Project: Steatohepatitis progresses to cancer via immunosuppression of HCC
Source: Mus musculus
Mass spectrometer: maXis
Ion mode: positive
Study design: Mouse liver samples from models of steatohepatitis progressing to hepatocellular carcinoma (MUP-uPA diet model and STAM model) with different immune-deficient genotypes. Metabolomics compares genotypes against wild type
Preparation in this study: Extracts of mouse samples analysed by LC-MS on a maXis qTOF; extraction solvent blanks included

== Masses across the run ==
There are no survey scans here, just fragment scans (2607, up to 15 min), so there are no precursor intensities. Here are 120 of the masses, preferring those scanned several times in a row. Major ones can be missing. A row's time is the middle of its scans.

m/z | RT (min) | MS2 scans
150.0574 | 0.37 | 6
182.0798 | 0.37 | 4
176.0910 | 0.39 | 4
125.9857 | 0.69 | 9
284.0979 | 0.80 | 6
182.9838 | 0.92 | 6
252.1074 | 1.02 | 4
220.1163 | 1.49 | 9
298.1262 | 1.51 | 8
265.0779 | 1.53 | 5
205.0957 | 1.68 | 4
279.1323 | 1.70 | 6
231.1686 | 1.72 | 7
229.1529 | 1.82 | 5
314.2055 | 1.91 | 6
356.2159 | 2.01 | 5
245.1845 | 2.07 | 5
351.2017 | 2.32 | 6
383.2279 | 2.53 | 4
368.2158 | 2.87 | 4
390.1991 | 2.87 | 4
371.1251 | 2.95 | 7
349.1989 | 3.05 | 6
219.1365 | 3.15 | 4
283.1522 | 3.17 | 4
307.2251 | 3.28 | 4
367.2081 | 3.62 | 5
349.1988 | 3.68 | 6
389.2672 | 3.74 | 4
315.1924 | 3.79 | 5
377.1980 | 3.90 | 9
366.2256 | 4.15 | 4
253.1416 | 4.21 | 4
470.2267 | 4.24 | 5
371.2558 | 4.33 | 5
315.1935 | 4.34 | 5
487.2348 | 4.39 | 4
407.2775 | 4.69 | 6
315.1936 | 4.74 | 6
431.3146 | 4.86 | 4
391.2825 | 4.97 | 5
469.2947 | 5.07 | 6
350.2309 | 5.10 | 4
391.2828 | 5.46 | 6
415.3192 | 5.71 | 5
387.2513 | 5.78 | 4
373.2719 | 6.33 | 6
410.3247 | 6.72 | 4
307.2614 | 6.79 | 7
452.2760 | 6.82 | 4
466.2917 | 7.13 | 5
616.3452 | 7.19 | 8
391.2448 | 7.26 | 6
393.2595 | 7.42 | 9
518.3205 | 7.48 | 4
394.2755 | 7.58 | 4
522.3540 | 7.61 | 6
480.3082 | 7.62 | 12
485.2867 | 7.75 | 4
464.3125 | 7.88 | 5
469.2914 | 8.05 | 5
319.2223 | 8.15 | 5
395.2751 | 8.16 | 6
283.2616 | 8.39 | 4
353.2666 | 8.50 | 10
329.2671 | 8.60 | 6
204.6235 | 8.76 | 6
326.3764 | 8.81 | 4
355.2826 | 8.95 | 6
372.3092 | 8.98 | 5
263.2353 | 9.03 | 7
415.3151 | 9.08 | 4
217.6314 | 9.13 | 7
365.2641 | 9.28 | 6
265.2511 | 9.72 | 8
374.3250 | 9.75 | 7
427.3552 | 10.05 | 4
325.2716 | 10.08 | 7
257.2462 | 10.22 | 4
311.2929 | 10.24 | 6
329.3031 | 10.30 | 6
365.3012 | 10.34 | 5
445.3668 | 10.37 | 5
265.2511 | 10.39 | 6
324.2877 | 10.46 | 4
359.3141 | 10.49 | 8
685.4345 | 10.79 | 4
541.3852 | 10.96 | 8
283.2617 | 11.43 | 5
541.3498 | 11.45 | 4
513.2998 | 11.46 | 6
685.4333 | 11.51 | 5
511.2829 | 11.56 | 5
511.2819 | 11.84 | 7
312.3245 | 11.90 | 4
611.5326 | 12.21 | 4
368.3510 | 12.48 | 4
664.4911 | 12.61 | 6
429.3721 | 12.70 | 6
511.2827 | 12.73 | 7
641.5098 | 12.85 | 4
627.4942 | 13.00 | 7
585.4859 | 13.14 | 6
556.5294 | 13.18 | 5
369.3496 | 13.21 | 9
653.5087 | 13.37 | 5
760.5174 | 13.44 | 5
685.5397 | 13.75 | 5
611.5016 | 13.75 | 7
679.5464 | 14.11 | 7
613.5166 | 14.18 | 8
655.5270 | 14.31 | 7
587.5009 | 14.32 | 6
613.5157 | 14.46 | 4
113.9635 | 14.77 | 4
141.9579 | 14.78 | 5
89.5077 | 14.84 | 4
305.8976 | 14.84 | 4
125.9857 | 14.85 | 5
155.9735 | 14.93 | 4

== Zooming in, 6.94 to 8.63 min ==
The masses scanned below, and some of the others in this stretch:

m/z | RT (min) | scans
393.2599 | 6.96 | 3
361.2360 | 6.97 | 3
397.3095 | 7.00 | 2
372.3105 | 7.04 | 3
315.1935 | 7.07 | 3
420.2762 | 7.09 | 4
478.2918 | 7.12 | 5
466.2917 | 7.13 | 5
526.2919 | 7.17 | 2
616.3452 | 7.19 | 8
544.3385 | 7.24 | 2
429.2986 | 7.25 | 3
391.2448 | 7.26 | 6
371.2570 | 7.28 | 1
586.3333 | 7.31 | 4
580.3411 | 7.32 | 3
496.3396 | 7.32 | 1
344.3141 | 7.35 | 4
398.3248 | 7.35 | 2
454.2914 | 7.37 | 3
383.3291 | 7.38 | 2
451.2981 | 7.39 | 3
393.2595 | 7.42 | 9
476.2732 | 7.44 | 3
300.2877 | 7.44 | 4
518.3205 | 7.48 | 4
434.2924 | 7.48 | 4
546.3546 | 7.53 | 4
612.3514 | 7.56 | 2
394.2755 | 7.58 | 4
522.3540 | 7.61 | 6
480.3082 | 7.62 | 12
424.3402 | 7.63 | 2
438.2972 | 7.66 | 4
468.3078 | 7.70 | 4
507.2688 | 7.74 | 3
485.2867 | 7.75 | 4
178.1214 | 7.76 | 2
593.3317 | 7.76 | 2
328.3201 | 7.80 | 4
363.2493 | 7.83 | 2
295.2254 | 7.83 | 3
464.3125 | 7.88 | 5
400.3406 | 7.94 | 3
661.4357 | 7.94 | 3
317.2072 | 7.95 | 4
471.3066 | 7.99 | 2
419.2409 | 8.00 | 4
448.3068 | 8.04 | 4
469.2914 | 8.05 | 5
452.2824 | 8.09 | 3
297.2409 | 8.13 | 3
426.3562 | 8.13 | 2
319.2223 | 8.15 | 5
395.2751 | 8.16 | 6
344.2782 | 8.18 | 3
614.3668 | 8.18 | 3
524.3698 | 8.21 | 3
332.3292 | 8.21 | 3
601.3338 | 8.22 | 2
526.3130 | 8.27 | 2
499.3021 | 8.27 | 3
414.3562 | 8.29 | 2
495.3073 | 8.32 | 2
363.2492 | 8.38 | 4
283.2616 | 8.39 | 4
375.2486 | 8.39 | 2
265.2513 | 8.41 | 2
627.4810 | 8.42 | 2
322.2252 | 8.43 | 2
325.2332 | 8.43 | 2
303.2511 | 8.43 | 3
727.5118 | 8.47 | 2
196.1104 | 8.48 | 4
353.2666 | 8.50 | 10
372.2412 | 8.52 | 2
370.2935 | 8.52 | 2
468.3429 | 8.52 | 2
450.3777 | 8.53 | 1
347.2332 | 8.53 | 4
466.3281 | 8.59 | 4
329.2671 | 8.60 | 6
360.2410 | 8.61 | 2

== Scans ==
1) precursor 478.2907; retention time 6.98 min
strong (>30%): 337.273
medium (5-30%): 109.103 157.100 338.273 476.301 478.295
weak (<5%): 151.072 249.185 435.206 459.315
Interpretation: Level 3: LPE 18:2 | C23H44NO7P | [M+H]+.
Peaks:
- 157.100 C12H13+
- 249.185 C16H25O2+
- 337.273 C21H37O3+
- 478.295 precursor

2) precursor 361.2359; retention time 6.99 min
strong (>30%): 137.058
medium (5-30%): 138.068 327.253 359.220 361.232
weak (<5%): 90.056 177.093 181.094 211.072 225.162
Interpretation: Composition C22H33O4+; not identified further.
Peaks:
- 137.058 C8H9O2+
- 361.232 precursor

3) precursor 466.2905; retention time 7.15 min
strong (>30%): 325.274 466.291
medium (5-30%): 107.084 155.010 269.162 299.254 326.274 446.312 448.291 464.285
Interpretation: LPE 17:1, C22H44NO7P, [M+H]+; lysophosphatidylethanolamine by its class-specific fragments.
Peaks:
- 155.010 C3H8O5P+
- 299.254 C18H35O3+
- 325.274 C20H37O3+
- 466.291 precursor

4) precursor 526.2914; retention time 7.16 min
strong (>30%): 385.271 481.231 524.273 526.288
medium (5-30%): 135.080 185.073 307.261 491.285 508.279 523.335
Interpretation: lysophosphatidylethanolamine; LPE 22:6; C27H44NO7P; [M+H]+.
Peaks:
- 135.080 C9H11O+
- 307.261 C20H35O2+
- 481.231 C25H38O7P+
- 508.279 C27H43NO6P+
- 526.288 precursor

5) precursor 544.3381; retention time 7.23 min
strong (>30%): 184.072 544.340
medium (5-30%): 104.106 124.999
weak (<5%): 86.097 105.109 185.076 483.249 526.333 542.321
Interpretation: Level 3: LPC 20:4 | C28H50NO7P | [M+H]+.
Peaks:
- 86.097 C5H12N+
- 104.106 C5H14NO+
- 124.999 C2H6O4P+
- 184.072 C5H15NO4P+
- 544.340 precursor

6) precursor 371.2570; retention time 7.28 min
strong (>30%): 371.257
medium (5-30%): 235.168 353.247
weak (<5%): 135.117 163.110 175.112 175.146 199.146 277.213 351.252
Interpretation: C24H35O3+; most likely C24H34O3 as [M+H]+. No structure assigned. Class: Steroids and steroid derivatives.
Peaks:
- 135.117 C10H15+
- 163.110 C11H15O+
- 175.112 C12H15O+
- 175.146 C13H19+
- 199.146 C15H19+
- 235.168 C15H23O2+
- 277.213 C18H29O2+
- 353.247 C24H33O2+
- 371.257 precursor

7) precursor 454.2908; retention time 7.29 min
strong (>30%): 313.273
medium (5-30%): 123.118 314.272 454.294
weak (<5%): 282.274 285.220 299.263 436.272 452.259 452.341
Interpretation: lysophosphatidylethanolamine; LPE 16:0; C21H44NO7P; [M+H]+.
Peaks:
- 313.273 C19H37O3+
- 454.294 precursor

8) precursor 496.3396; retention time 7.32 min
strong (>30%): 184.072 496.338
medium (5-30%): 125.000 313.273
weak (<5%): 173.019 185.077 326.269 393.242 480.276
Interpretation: Composition C24H51NO7P+; not identified further.
Peaks:
- 125.000 C2H6O4P+
- 184.072 C5H15NO4P+
- 313.273 C19H37O3+
- 496.338 precursor

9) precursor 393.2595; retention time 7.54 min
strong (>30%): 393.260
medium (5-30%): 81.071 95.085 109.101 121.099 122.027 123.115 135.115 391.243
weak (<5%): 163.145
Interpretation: Ion formula probably C21H38NaO5+. This ion alone may not settle the call.

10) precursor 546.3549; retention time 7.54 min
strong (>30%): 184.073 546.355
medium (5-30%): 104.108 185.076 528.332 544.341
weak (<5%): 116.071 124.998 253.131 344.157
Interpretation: C28H53NO7P+; most likely C28H52NO7P as [M+H]+. No structure assigned.
Peaks:
- 104.108 C5H14NO+
- 116.071 C5H10NO2+
- 124.998 C2H6O4P+
- 184.073 C5H15NO4P+
- 546.355 precursor

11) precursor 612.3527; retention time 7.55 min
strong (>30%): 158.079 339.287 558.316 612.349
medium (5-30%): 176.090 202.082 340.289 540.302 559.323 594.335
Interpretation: Ion formula probably C28H55NO11P+. This scan alone may not settle the call.
Peaks:
- 158.079 C7H12NO3+
- 176.090 C7H14NO4+
- 202.082 C5H17NO5P+
- 339.287 C21H39O3+
- 540.302 C28H47NO7P+
- 558.316 C28H49NO8P+
- 559.323 C25H52O11P+
- 594.335 C28H53NO10P+
- 612.349 precursor

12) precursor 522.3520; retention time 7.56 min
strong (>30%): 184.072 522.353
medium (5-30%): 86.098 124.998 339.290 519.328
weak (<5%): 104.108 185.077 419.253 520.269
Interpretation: [M+H]+ of LPC 18:1, C26H52NO7P (rule-based lipid annotation).
Peaks:
- 184.072 C5H15NO4P+
- 339.290 C21H39O3+
- 419.253 C21H40O6P+
- 522.353 precursor

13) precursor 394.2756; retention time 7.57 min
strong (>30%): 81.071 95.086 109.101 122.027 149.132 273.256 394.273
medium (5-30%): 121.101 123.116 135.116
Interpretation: Tentatively S-geranylgeranyl-cysteine, CC(C)=CCCC(C)=CCCC(C)=CCCC(C)=CCSCC(N)C(=O)O (C23H39NO2S, [M+H]+).
Peaks:
- 81.071 C6H9+
- 95.086 C7H11+
- 109.101 C8H13+
- 121.101 C9H13+
- 122.027 C3H8NO2S+
- 123.116 C9H15+
- 135.116 C10H15+
- 149.132 C11H17+
- 273.256 C20H33+
- 394.273 precursor
Chance of each structure for C23H39NO2S [M+H]+:
- 56% S-geranylgeranyl-cysteine, CC(C)=CCCC(C)=CCCC(C)=CCCC(C)=CCSCC(N)C(=O)O
- 6% CC(C)=CCCC(C)=CCC(C=C(C)CCC=C(C)C)SCC(N)C(=O)O
- 5% CC(C)=CCCC(C)=CCCC(C)=CCCC(C)=CCNC(CS)C(=O)O
- 3% CC(C)=CCCC(C)=CCCC(C)=CCCC(C)=CCOC(=O)C(N)CS
- 30% something else

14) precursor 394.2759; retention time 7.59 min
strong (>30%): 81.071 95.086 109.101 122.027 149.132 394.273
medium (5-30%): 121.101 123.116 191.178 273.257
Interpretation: Tentatively S-geranylgeranyl-cysteine, CC(C)=CCCC(C)=CCCC(C)=CCCC(C)=CCSCC(N)C(=O)O (C23H39NO2S, [M+H]+).
Peaks:
- 95.086 C7H11+
- 109.101 C8H13+
- 121.101 C9H13+
- 122.027 C3H8NO2S+
- 123.116 C9H15+
- 149.132 C11H17+
- 191.178 C14H23+
- 273.257 C20H33+
- 394.273 precursor
Chance of each structure for C23H39NO2S [M+H]+:
- 56% S-geranylgeranyl-cysteine, CC(C)=CCCC(C)=CCCC(C)=CCCC(C)=CCSCC(N)C(=O)O
- 6% CC(C)=CCCC(C)=CCC(C=C(C)CCC=C(C)C)SCC(N)C(=O)O
- 5% CC(C)=CCCC(C)=CCCC(C)=CCCC(C)=CCNC(CS)C(=O)O
- 3% CC(C)=CCCC(C)=CCCC(C)=CCCC(C)=CCOC(=O)C(N)CS
- 30% something else

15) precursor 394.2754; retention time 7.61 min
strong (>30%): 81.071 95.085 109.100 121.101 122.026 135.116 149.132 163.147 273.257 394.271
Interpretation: Tentatively S-geranylgeranyl-cysteine, CC(C)=CCCC(C)=CCCC(C)=CCCC(C)=CCSCC(N)C(=O)O (C23H39NO2S, [M+H]+).
Peaks:
- 81.071 C6H9+
- 95.085 C7H11+
- 109.100 C8H13+
- 121.101 C9H13+
- 122.026 C3H8NO2S+
- 135.116 C10H15+
- 149.132 C11H17+
- 163.147 C12H19+
- 273.257 C20H33+
Chance of each structure for C23H39NO2S [M+H]+:
- 55% S-geranylgeranyl-cysteine, CC(C)=CCCC(C)=CCCC(C)=CCCC(C)=CCSCC(N)C(=O)O
- 6% CC(C)=CCCC(C)=CCC(C=C(C)CCC=C(C)C)SCC(N)C(=O)O
- 5% CC(C)=CCCC(C)=CCCC(C)=CCCC(C)=CCNC(CS)C(=O)O
- 3% CC(C)=CCCC(C)=CCCC(C)=CCCC(C)=CCOC(=O)C(N)CS
- 31% something else

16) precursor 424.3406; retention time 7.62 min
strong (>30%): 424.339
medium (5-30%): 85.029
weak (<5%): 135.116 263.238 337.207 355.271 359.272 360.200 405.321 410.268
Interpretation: Ion formula probably C25H46NO4+.

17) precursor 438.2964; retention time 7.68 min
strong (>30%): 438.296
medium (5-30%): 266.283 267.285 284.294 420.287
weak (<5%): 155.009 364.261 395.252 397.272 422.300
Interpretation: [M+H]+ of C21H44NO6P. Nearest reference: LPE O-16:1; the fit is partial.
Peaks:
- 155.009 C3H8O5P+
- 266.283 C18H36N+
- 284.294 C18H38NO+
- 364.261 C18H39NO4P+
- 420.287 C21H43NO5P+
- 438.296 precursor

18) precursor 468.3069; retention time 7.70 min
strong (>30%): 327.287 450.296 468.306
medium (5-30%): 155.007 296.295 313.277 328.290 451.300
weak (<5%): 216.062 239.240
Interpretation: Level 3: LPE 17:0 | C22H46NO7P | [M+H]+.
Peaks:
- 296.295 C19H38NO+
- 327.287 C20H39O3+
- 450.296 C22H45NO6P+
- 468.306 precursor

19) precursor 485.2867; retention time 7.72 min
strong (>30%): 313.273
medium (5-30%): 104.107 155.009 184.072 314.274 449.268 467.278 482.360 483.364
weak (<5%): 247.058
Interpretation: Likely the lipid LPG 16:0 (C22H45O9P, [M+H]+).
Peaks:
- 155.009 C3H8O5P+
- 313.273 C19H37O3+
- 449.268 C22H42O7P+
- 467.278 C22H44O8P+

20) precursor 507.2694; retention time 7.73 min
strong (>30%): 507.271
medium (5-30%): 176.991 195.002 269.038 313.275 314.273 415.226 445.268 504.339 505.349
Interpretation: Elutes with scan 19, and together they fit one molecule, C22H45O9P, as [M+H]+ there and [M+Na]+ here. Likely the lipid LPG 16:0 (C22H45O9P, [M+Na]+). This scan alone may not settle the call.
Peaks:
- 176.991 C3H7NaO5P+
- 195.002 C3H9NaO6P+
- 313.275 C19H37O3+
- 445.268 C21H43NaO6P+
- 507.271 precursor

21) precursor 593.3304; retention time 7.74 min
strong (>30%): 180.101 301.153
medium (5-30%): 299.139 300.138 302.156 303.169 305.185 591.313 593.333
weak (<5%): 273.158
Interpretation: C33H45N4O6+; most likely C33H44N4O6 as [M+H]+. No structure assigned.
Peaks:
- 180.101 C10H14NO2+
- 273.158 C16H21N2O2+
- 299.139 C17H19N2O3+
- 300.138 C21H18NO+
- 301.153 C17H21N2O3+
- 303.169 C17H23N2O3+
- 305.185 C17H25N2O3+
- 593.333 precursor
Chance of each structure for C33H44N4O6 [M+H]+:
- 45% Urobilinogen, CCC1=C(C)C(Cc2[nH]c(Cc3[nH]c(CC4NC(=O)C(C)=C4CC)c(C)c3CCC(=O)O)c(CCC(=O)O)c2C)NC1=O
- 55% something else

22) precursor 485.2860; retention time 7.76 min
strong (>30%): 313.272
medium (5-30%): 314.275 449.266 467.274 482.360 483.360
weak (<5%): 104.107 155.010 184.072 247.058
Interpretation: [M+H]+ of C22H45O9P. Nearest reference: LPG 16:0; the fit is partial.
Peaks:
- 155.010 C3H8O5P+
- 313.272 C19H37O3+
- 449.266 C22H42O7P+

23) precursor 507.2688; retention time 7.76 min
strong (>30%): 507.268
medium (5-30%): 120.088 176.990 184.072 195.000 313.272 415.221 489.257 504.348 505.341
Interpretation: Appears at about the same time as scan 19, and together they fit one molecule, C22H45O9P, as [M+H]+ there and [M+Na]+ here. Going by this scan only: Precursor loses H2O to 489.257.

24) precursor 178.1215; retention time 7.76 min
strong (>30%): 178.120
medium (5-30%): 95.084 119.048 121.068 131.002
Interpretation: Ion formula probably C11H16NO+.
Peaks:
- 95.084 C7H11+
- 119.048 C8H7O+
- 178.120 precursor

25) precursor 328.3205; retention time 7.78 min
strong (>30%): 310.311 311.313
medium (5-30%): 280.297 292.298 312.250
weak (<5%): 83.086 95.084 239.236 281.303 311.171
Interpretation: C20H42NO2+; most likely C20H41NO2 as [M+H]+. No structure assigned.
Peaks:
- 83.086 C6H11+
- 95.084 C7H11+
- 239.236 C16H31O+
- 280.297 C19H38N+
- 292.298 C20H38N+
- 310.311 C20H40NO+
Chance of each structure for C20H41NO2 [M+H]+:
- 7% N,N-Dimethylsphingosine, CCCCCCCCCCCCCC=CC(O)C(CO)N(C)C
- 3% 2-(methylamino)nonadec-4-ene-1,3-diol, CCCCCCCCCCCCCCC=CC(O)C(CO)NC
- 90% something else

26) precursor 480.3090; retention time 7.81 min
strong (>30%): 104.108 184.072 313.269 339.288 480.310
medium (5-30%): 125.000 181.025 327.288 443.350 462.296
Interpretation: Ion formula probably C23H47NO7P+.
Peaks:
- 104.108 C5H14NO+
- 125.000 C2H6O4P+
- 181.025 C5H10O5P+
- 184.072 C5H15NO4P+
- 327.288 C20H39O3+
- 339.288 C21H39O3+
- 462.296 C23H45NO6P+
- 480.310 precursor

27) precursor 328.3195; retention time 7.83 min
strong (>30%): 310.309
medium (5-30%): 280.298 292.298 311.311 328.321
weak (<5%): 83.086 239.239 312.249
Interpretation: C20H42NO2+; most likely C20H41NO2 as [M+H]+. No structure assigned. Class: Organooxygen compounds.
Peaks:
- 280.298 C19H38N+
- 292.298 C20H38N+
- 310.309 C20H40NO+
- 328.321 precursor

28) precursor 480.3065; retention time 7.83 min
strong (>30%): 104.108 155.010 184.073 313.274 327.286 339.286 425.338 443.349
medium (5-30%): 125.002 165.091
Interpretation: Composition C23H47NO7P+; not identified further. Class: Glycerophospholipids.
Peaks:
- 104.108 C5H14NO+
- 155.010 C3H8O5P+
- 165.091 C10H13O2+
- 184.073 C5H15NO4P+
- 313.274 C19H37O3+
- 327.286 C20H39O3+
- 339.286 C21H39O3+

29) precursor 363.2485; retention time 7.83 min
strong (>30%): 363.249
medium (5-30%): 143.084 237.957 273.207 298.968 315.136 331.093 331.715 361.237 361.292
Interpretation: Ion formula probably C20H36NaO4+. This scan alone may not settle the call.

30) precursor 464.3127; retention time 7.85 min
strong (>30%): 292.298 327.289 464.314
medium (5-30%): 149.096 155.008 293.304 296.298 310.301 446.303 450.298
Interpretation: A weak lead: LPE O-18:2, C23H46NO6P, [M+H]+. This scan alone may not settle the call.
Peaks:
- 149.096 C10H13O+
- 292.298 C20H38N+
- 327.289 C20H39O3+
- 446.303 C23H45NO5P+
- 450.298 C22H45NO6P+
- 464.314 precursor

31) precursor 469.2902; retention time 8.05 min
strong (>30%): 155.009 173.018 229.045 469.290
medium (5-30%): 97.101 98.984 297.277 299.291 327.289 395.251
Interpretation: Lipid LPG O-16:1 (C22H45O8P, [M+H]+); chains and positions are not fixed.
Peaks:
- 97.101 C7H13+
- 98.984 H4O4P+
- 155.009 C3H8O5P+
- 229.045 C6H14O7P+
- 297.277 C19H37O2+
- 299.291 C19H39O2+
- 327.289 C20H39O3+
- 395.251 C19H40O6P+
- 469.290 precursor

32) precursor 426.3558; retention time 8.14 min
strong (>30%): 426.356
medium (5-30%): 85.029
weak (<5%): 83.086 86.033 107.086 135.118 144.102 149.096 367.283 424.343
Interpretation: Lipid: CAR 18:1 (C25H47NO4, [M+H]+).
Peaks:
- 83.086 C6H11+
- 85.029 C4H5O2+
- 107.086 C8H11+
- 144.102 C7H14NO2+
- 149.096 C10H13O+
- 367.283 C22H39O4+
- 426.356 precursor

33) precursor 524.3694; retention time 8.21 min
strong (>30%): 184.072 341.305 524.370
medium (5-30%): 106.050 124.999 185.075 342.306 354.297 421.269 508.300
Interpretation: Composition C26H55NO7P+; not identified further.
Peaks:
- 106.050 C3H8NO3+
- 124.999 C2H6O4P+
- 184.072 C5H15NO4P+
- 341.305 C21H41O3+
- 354.297 C21H40NO3+
- 421.269 C21H42O6P+
- 524.370 precursor

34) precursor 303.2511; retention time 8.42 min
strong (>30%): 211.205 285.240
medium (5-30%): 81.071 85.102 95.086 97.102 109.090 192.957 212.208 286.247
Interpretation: [M+H]+ of C17H34O4. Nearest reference: MG 14:0; the fit is partial.
Peaks:
- 81.071 C6H9+
- 85.102 C6H13+
- 95.086 C7H11+
- 97.102 C7H13+
- 211.205 C14H27O+

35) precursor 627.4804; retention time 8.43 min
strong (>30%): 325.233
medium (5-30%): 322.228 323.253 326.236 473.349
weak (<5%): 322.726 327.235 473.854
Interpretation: Elutes with scan 34, and the two masses fit one molecule, C17H34O4, as [M+H]+ there and [2M+Na]+ here. The ion is then C34H68NaO8+.
Peaks:
- 323.253 C18H36NaO3+
- 473.349 C26H49O7+

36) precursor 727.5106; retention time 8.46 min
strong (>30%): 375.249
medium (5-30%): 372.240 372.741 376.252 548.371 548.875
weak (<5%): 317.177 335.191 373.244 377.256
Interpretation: Composition C42H72NaO8+; not identified further.

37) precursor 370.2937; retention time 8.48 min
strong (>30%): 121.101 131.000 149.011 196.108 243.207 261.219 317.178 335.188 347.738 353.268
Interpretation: Likely the lipid MG 18:3 (C21H36O4, [M+NH4]+).
Peaks:
- 121.101 C9H13+
- 261.219 C18H29O+
- 353.268 C21H37O4+

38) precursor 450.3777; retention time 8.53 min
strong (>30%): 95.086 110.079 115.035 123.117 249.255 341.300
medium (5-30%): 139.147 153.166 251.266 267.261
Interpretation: By mass alone: 139.147 C10H19+, 123.117 C9H15+, 95.086 C7H11+.

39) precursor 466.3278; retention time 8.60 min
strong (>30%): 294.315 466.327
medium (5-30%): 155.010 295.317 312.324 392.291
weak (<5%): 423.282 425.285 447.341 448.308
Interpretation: C23H49NO6P+; most likely C23H48NO6P as [M+H]+. No structure assigned.
Peaks:
- 155.010 C3H8O5P+
- 294.315 C20H40N+
- 312.324 C20H42NO+
- 392.291 C20H43NO4P+
- 423.282 C21H44O6P+
- 466.327 precursor
Chance of each structure for C23H48NO6P [M+H]+:
- 9% CCCCCCCCC=CCCCCCCCCNCCOP(=O)(O)OCC(O)CO (in silico)
- 91% something else

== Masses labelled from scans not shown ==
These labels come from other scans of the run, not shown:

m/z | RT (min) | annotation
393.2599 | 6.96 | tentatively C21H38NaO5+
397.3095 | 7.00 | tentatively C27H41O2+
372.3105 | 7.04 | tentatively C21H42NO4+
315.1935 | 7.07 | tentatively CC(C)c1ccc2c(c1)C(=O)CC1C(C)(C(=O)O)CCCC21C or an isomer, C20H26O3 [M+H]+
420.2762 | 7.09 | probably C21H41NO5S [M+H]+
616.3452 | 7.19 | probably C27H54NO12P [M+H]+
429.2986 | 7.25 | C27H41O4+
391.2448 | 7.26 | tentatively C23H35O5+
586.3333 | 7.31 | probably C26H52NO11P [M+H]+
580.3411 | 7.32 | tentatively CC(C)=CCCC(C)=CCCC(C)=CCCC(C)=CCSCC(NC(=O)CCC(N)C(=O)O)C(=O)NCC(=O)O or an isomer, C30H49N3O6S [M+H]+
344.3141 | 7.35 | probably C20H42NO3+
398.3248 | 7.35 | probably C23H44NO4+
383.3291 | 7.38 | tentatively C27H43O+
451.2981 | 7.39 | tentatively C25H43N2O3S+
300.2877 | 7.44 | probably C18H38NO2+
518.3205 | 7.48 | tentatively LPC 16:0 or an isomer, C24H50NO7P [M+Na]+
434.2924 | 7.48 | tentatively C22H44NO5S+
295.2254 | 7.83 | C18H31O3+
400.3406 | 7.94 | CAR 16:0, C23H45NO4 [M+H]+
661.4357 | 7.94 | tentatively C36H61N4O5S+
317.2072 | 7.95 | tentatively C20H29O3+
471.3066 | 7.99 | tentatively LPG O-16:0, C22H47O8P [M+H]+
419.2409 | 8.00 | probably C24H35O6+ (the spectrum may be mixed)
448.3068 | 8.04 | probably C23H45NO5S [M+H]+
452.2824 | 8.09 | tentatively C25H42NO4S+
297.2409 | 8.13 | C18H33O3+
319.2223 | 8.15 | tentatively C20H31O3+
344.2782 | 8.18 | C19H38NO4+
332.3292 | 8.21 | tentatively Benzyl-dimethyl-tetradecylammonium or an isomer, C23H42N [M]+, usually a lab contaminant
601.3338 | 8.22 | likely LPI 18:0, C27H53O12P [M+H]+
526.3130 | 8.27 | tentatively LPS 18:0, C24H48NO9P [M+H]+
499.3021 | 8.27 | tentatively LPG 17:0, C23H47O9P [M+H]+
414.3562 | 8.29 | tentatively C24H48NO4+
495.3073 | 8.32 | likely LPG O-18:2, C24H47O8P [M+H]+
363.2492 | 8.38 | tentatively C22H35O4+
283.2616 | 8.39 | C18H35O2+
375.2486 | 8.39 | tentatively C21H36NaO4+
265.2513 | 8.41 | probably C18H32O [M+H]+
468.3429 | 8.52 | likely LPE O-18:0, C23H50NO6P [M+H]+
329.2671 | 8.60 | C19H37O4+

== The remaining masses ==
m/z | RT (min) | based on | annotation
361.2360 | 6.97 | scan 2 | C22H33O4+
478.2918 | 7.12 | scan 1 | LPE 18:2, C23H44NO7P [M+H]+
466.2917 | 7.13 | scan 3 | LPE 17:1, C22H44NO7P [M+H]+
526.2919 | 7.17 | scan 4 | LPE 22:6, C27H44NO7P [M+H]+
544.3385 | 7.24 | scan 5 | LPC 20:4, C28H50NO7P [M+H]+
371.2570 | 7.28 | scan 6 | probably C24H34O3 [M+H]+
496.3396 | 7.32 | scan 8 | C24H51NO7P+
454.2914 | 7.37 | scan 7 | LPE 16:0, C21H44NO7P [M+H]+
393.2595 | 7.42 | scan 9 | tentatively C21H38NaO5+
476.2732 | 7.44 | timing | probably [M+Na]+ of the molecule that gives 454.2914 (LPE 16:0)
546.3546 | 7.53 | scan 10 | probably C28H52NO7P [M+H]+
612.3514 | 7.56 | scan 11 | tentatively C28H55NO11P+
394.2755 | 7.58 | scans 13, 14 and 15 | tentatively S-geranylgeranyl-cysteine, C23H39NO2S [M+H]+
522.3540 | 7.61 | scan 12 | LPC 18:1, C26H52NO7P [M+H]+
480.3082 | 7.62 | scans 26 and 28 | tentatively C23H47NO7P+
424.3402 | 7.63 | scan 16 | tentatively C25H46NO4+
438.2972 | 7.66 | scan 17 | tentatively LPE O-16:1 or an isomer, C21H44NO6P [M+H]+
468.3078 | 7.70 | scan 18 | LPE 17:0, C22H46NO7P [M+H]+
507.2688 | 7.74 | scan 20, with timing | probably [M+Na]+ of the molecule that gives 485.2867 (likely LPG 16:0)
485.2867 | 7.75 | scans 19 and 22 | likely LPG 16:0, C22H45O9P [M+H]+
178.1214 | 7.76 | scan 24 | tentatively C11H16NO+
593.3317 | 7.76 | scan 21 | probably C33H44N4O6 [M+H]+
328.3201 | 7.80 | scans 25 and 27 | probably C20H41NO2 [M+H]+
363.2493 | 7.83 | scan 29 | tentatively C20H36NaO4+
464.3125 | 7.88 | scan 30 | tentatively LPE O-18:2, C23H46NO6P [M+H]+
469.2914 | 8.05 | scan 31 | LPG O-16:1, C22H45O8P [M+H]+
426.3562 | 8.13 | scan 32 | CAR 18:1, C25H47NO4 [M+H]+
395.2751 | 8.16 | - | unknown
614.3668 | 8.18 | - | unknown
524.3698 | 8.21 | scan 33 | C26H55NO7P+
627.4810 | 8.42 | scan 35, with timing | probably [2M+Na]+ of the molecule that gives 303.2511 (tentatively MG 14:0 or an isomer)
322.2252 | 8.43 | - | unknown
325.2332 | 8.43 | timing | probably [M+Na]+ of the molecule that gives 303.2511 (tentatively MG 14:0 or an isomer)
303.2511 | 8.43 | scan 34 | tentatively MG 14:0 or an isomer, C17H34O4 [M+H]+
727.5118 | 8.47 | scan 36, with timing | probably [2M+Na]+ of the molecule that gives 370.2935 (likely MG 18:3)
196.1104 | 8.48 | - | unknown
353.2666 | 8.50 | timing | probably [M+H]+ of the molecule that gives 370.2935 (likely MG 18:3)
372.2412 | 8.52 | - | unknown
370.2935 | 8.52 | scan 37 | likely MG 18:3, C21H36O4 [M+NH4]+
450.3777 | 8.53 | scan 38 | unknown
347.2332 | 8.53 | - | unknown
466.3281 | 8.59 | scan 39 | probably C23H48NO6P [M+H]+
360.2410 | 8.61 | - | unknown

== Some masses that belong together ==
- At 7.37 min, 2 masses probably come from one molecule, LPE 16:0 (C21H44NO7P): 454.2914 [M+H]+ and 476.2732 [M+Na]+.
- At 7.75 min, 2 masses probably come from one molecule, likely LPG 16:0 (C22H45O9P): 485.2867 [M+H]+ and 507.2688 [M+Na]+.
- At 8.43 min, 3 masses probably come from one molecule, tentatively MG 14:0 or an isomer (C17H34O4): 303.2511 [M+H]+, 325.2332 [M+Na]+ and 627.4810 [2M+Na]+.
- At 8.52 min, 3 masses probably come from one molecule, likely MG 18:3 (C21H36O4): 370.2935 [M+NH4]+, 353.2666 [M+H]+ and 727.5118 [2M+Na]+.